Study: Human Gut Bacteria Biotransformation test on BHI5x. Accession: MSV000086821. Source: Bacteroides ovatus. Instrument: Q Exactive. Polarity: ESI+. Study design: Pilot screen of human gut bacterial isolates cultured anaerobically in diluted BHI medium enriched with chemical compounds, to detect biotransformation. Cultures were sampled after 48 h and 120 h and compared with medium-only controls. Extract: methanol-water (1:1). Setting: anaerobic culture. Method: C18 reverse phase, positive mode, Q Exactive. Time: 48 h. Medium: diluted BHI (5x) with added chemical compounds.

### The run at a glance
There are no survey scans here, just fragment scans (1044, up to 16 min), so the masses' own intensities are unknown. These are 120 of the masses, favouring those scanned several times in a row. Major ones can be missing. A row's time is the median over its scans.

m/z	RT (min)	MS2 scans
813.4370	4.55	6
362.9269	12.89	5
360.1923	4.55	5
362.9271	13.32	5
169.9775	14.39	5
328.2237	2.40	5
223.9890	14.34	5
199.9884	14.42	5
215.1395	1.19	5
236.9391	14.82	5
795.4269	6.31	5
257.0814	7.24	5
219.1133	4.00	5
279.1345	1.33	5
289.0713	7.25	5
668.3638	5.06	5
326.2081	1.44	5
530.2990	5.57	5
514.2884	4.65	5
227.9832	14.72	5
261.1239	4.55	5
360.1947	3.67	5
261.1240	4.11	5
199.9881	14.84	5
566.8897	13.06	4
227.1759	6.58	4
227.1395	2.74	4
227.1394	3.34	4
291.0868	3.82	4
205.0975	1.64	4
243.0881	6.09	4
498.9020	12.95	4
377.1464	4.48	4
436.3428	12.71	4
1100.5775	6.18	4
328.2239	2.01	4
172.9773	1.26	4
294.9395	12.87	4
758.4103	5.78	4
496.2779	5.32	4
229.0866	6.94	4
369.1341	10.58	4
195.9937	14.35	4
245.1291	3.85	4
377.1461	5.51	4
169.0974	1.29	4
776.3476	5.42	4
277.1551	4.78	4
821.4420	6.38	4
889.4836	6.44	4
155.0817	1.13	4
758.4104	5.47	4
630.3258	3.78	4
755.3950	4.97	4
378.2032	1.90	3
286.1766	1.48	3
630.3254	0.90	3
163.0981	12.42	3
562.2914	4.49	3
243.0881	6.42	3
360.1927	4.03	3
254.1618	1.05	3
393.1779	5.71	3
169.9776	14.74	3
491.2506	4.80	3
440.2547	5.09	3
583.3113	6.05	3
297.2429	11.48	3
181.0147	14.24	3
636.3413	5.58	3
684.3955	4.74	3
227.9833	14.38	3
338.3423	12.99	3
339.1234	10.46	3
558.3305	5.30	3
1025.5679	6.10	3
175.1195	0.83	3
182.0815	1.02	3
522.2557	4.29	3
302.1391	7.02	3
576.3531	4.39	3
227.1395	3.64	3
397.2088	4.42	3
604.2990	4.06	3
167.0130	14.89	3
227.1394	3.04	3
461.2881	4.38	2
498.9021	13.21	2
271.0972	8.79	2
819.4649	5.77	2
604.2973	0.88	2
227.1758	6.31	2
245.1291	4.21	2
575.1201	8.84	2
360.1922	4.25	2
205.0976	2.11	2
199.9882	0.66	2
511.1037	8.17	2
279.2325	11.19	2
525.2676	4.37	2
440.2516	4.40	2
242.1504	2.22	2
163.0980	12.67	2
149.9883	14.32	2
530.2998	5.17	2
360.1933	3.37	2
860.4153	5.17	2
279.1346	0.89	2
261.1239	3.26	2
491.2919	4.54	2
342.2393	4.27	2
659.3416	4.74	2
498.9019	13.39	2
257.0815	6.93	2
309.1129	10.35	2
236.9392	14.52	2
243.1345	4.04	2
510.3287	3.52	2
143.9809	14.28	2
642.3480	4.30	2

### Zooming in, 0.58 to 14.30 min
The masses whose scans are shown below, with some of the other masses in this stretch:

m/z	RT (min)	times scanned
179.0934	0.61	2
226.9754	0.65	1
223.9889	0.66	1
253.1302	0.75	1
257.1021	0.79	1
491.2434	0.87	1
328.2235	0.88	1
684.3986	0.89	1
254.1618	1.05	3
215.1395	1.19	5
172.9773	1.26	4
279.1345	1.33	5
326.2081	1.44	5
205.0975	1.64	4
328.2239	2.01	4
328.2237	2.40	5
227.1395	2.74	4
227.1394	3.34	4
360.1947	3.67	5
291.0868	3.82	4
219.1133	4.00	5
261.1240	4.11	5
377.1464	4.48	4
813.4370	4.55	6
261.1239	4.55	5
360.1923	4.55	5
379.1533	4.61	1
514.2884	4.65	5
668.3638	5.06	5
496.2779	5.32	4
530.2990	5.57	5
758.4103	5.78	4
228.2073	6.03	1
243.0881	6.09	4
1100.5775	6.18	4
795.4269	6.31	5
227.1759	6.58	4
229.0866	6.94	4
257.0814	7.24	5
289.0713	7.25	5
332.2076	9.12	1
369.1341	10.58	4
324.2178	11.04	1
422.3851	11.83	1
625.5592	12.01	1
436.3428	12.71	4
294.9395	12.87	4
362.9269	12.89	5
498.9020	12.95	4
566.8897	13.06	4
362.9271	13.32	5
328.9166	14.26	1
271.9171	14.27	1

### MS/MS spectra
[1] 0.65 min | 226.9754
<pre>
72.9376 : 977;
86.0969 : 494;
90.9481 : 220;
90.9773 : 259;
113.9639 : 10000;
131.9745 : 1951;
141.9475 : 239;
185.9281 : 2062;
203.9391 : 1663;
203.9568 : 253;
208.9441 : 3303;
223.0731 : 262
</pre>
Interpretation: Reads as inorganic or metal-containing ion. Estimated probability 0.80.

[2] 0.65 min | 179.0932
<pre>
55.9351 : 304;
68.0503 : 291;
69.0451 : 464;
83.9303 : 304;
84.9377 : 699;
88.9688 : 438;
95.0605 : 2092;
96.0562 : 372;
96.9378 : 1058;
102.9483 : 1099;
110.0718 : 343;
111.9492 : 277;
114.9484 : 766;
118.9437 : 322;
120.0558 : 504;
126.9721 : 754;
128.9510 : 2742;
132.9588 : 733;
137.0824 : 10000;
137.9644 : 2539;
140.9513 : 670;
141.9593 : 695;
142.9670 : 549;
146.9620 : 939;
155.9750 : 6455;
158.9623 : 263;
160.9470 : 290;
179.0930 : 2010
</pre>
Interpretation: Ion formula C8H11N4O+; adduct and structure open. This scan alone may not settle the call.

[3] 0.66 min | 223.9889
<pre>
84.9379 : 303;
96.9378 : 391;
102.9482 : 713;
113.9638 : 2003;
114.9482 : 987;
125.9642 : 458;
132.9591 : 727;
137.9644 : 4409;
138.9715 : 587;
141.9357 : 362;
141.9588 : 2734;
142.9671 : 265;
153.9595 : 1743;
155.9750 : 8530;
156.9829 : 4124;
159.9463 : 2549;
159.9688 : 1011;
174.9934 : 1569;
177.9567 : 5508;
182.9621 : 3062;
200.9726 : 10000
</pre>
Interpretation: Reads as inorganic or metal-containing ion. Estimated probability 0.80.

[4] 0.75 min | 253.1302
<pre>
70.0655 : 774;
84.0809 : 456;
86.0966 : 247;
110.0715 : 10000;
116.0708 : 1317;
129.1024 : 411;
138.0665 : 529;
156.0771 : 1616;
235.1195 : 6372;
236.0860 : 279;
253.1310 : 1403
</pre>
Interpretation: Tentatively Histidylproline, NC(Cc1c[nH]cn1)C(=O)N1CCCC1C(=O)O or a related isomer (C11H16N4O3, [M+H]+). Estimated probability 0.54. Class: Carboxylic acids and derivatives.
Fragment ions: 70.0655 C4H8N+; 84.0809 C5H10N+; 110.0715 C5H8N3+; 116.0708 C5H10NO2+; 129.1024 C6H13N2O+; 138.0665 C6H8N3O+; 156.0771 C6H10N3O2+; 235.1195 C11H15N4O2+; 253.1310 C11H17N4O3+ (precursor)

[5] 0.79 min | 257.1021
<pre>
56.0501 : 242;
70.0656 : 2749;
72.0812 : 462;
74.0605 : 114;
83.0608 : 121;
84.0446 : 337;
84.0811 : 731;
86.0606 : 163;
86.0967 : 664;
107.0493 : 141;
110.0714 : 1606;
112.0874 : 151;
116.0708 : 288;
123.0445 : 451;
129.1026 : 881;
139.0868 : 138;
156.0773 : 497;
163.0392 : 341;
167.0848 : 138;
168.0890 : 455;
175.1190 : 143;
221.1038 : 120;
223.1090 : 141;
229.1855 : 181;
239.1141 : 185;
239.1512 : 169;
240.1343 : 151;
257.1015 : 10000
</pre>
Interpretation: Fragments with one fitting formula: 156.0773 C6H10N3O2+, 139.0868 C7H11N2O+, 123.0445 C7H7O2+, 116.0708 C5H10NO2+, 112.0874 C5H10N3+, 110.0714 C5H8N3+, 107.0493 C7H7O+, 86.0967 C5H12N+, 86.0606 C4H8NO+, 84.0811 C5H10N+, 84.0446 C4H6NO+, 72.0812 C4H10N+, 70.0656 C4H8N+, 56.0501 C3H6N+. Often a marker: 110.0714 (histidine immonium), 86.0967 (leucine or isoleucine immonium), 84.0811 (lysine or pipecolate immonium); isomers are possible.

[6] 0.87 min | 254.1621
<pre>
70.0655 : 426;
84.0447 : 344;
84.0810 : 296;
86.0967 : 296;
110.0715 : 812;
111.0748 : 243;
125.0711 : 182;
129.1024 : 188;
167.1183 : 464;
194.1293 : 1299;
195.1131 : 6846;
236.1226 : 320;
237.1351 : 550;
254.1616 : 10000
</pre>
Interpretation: Tentatively Verpacamide A, NC(N)=NCCCC1NC(=O)C2CCCN2C1=O or a related isomer (C11H19N5O2, [M+H]+). Estimated probability 0.59.
Fragment ions: 70.0655 C4H8N+; 84.0447 C4H6NO+; 84.0810 C5H10N+; 86.0967 C5H12N+; 110.0715 C5H8N3+; 167.1183 C9H15N2O+; 194.1293 C10H16N3O+; 195.1131 C10H15N2O2+; 237.1351 C11H17N4O2+; 254.1616 C11H20N5O2+ (precursor)

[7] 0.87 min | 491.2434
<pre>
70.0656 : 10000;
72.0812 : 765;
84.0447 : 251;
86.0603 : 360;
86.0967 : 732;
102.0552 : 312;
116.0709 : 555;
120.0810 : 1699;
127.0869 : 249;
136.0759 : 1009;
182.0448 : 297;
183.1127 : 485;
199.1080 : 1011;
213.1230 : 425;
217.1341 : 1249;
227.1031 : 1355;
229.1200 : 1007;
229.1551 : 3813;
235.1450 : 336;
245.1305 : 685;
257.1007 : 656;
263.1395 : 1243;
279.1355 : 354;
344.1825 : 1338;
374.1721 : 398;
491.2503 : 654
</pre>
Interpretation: Fragments with one fitting formula: 136.0759 C8H10NO+, 120.0810 C8H10N+, 116.0709 C5H10NO2+, 86.0967 C5H12N+, 72.0812 C4H10N+, 70.0656 C4H8N+. Often a marker: 120.0810 (phenylalanine immonium), 70.0656 (proline immonium); isomers are possible.

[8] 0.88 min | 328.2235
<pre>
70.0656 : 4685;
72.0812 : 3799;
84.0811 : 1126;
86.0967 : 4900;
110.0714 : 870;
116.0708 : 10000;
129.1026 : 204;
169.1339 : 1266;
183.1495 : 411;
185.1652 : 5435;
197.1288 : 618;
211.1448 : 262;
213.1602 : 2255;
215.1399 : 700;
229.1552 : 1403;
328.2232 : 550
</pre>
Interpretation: C16H30N3O4+; most likely C16H29N3O4 as [M+H]+. No structure assigned. Estimated probability 0.97.
Chance of each structure for C16H29N3O4 [M+H]+: Ile-Val-Pro, CCC(C)C(N)C(=O)NC(C(=O)N1CCCC1C(=O)O)C(C)C (0.10); Val-Ile-Pro, CCC(C)C(NC(=O)C(N)C(C)C)C(=O)N1CCCC1C(=O)O (0.08); Leu-Val-Pro, CC(C)CC(N)C(=O)NC(C(=O)N1CCCC1C(=O)O)C(C)C (0.06); Val-Leu-Pro, CC(C)CC(NC(=O)C(N)C(C)C)C(=O)N1CCCC1C(=O)O (0.04); none of these (0.72)
Fragment ions: 70.0656 C4H8N+; 72.0812 C4H10N+; 84.0811 C5H10N+; 86.0967 C5H12N+; 110.0714 C5H8N3+; 116.0708 C5H10NO2+; 169.1339 C9H17N2O+; 183.1495 C10H19N2O+; 185.1652 C10H21N2O+; 197.1288 C10H17N2O2+; 213.1602 C11H21N2O2+; 215.1399 C10H19N2O3+; 229.1552 C11H21N2O3+; 328.2232 C16H30N3O4+ (precursor)

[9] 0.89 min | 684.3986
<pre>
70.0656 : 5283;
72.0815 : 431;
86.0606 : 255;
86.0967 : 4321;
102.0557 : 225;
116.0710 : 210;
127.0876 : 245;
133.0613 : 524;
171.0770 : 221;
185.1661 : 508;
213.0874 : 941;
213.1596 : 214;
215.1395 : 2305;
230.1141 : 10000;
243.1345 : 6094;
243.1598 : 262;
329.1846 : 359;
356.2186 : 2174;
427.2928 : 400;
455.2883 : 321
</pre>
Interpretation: Fragments with one fitting formula: 86.0967 C5H12N+, 70.0656 C4H8N+. Often a marker: 86.0967 (leucine or isoleucine immonium), 70.0656 (proline immonium); isomers are possible.

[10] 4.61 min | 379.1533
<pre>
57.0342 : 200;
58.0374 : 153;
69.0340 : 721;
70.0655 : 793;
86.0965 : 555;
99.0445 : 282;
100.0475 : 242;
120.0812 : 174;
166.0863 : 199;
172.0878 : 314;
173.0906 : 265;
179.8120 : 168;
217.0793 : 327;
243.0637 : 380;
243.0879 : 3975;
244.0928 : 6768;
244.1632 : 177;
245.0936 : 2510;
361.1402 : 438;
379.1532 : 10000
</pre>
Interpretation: Fragments with one fitting formula: 86.0965 C5H12N+, 70.0655 C4H8N+, 69.0340 C4H5O+.

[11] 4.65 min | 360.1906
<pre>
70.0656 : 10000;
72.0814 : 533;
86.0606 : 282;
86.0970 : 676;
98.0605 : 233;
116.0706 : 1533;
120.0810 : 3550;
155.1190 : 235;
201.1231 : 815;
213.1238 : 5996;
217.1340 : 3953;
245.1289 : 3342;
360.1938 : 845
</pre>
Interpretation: Fragments with one fitting formula: 120.0810 C8H10N+, 116.0706 C5H10NO2+, 86.0970 C5H12N+, 70.0656 C4H8N+. Often a marker: 120.0810 (phenylalanine immonium), 70.0656 (proline immonium); isomers are possible.

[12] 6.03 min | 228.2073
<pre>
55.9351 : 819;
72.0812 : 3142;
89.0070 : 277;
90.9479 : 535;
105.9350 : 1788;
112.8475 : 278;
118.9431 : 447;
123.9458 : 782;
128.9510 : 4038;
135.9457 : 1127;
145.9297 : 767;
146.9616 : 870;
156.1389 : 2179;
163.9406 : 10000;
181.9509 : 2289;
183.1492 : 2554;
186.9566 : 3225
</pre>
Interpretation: Ion formula probably C12H26N3O+. This scan alone may not settle the call. Some main peaks are unassigned, so the spectrum may be mixed.

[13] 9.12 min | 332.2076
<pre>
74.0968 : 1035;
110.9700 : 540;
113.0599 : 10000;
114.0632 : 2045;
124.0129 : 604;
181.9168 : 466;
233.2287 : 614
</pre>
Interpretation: Ranked ion formulas (unconfirmed): C16H30NO6+, score 0.42. Fragments with one fitting formula: 113.0599 C6H9O2+, 74.0968 C4H12N+.

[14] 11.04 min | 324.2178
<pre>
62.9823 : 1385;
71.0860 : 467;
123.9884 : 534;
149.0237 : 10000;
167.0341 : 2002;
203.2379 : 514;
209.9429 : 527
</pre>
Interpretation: Ion formula probably C18H30NO4+. Estimated probability 0.86.
Chance of each structure for C18H26O4 [M+NH4]+: Dipentyl phthalate, CCCCCOC(=O)c1ccccc1C(=O)OCCCCC (0.10); Diisopentyl phthalate, CC(C)CCOC(=O)c1ccccc1C(=O)OCCC(C)C (0.06); 4-decoxycarbonylbenzoic acid, CCCCCCCCCCOC(=O)c1ccc(C(=O)O)cc1 (in silico) (0.04); Decyl hydrogen phthalate, CCCCCCCCCCOC(=O)c1ccccc1C(=O)O (0.03); none of these (0.77)
Fragment ions: 71.0860 C5H11+; 149.0237 C8H5O3+; 167.0341 C8H7O4+

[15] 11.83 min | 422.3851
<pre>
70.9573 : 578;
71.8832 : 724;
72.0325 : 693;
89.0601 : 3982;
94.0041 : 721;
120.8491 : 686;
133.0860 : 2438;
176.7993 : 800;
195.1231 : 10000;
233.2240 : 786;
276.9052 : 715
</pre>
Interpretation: Tentatively 2-[2-[2-(2-pentadecoxyethoxy)ethoxy]ethoxy]ethanol, CCCCCCCCCCCCCCCOCCOCCOCCOCCO or a related isomer (C23H48O5, [M+NH4]+). Estimated probability 0.52. Class: Organooxygen compounds. This scan alone may not settle the call.
Fragment ions: 195.1231 C8H19O5+

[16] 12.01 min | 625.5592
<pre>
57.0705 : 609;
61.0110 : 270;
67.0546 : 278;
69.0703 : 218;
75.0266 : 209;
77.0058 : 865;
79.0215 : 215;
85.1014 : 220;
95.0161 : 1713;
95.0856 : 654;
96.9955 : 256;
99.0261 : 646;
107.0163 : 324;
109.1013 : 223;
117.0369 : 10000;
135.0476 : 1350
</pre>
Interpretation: Ranked ion formulas (unconfirmed): C39H77O3S+, score 0.08. Fragments with one fitting formula: 95.0856 C7H11+.

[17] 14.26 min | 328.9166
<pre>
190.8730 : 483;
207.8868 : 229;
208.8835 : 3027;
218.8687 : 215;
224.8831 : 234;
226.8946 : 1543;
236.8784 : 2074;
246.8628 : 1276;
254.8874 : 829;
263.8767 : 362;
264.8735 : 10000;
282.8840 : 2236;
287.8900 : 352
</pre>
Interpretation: Reads as inorganic or metal-containing ion. Estimated probability 0.80.

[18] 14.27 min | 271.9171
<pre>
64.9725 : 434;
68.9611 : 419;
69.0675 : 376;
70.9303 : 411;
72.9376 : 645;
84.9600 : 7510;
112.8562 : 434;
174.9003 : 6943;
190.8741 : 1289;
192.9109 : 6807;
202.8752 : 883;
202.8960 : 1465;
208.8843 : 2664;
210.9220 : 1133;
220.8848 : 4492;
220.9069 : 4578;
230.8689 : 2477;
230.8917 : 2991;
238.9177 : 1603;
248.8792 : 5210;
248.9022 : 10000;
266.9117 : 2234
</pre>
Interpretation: Reads as inorganic or metal-containing ion. Estimated probability 0.80.

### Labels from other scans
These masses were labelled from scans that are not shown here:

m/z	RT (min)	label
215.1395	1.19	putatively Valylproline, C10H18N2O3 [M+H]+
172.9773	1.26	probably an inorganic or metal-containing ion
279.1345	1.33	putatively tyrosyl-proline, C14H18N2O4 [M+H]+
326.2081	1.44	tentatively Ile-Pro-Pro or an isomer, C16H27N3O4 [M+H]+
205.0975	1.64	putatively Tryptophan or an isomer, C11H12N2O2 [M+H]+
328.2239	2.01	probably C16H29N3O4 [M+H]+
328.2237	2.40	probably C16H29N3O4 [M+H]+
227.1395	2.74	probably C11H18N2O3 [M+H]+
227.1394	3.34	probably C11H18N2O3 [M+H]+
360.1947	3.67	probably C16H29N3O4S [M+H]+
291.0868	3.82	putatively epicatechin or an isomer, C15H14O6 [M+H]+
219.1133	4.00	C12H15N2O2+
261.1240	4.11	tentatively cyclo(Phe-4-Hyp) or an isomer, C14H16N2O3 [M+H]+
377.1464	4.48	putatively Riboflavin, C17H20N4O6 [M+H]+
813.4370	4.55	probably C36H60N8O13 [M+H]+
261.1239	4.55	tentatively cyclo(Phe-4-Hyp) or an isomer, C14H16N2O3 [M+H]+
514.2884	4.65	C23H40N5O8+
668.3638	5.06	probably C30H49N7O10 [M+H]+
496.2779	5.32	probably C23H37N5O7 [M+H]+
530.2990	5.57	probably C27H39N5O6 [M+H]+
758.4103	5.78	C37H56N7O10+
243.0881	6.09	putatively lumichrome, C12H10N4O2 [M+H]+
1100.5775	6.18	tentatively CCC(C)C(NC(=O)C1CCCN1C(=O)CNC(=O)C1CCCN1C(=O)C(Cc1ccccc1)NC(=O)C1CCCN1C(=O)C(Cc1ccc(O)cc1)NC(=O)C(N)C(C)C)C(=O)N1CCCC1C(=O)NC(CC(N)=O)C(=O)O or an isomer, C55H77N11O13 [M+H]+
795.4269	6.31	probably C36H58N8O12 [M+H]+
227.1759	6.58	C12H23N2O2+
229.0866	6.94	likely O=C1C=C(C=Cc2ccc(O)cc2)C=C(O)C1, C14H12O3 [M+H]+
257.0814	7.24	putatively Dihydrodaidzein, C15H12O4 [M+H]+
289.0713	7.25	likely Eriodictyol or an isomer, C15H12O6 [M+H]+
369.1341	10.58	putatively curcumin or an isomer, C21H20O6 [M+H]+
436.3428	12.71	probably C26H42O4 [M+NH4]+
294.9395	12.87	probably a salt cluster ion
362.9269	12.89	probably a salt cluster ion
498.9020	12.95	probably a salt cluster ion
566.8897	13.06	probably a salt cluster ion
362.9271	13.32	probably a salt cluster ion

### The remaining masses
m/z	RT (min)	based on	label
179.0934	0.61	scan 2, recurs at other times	probably C8H11N4O+ (perhaps background, or a peak's tail)
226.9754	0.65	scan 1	probably an inorganic or metal-containing ion
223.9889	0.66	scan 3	probably an inorganic or metal-containing ion
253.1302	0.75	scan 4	tentatively Histidylproline or an isomer, C11H16N4O3 [M+H]+
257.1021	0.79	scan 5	unassigned
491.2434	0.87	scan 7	unassigned
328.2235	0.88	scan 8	probably C16H29N3O4 [M+H]+
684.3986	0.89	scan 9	unassigned
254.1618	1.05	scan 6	tentatively Verpacamide A or an isomer, C11H19N5O2 [M+H]+
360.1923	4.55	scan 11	unassigned
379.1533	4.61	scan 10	unassigned
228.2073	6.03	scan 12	tentatively C12H26N3O+ (the spectrum may be mixed)
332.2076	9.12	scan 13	unassigned
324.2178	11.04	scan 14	tentatively C18H30NO4+
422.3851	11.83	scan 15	tentatively 2-[2-[2-(2-pentadecoxyethoxy)ethoxy]ethoxy]ethanol or an isomer, C23H48O5 [M+NH4]+, usually a lab contaminant
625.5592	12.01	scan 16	unassigned
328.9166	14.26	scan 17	probably an inorganic or metal-containing ion
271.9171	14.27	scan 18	probably an inorganic or metal-containing ion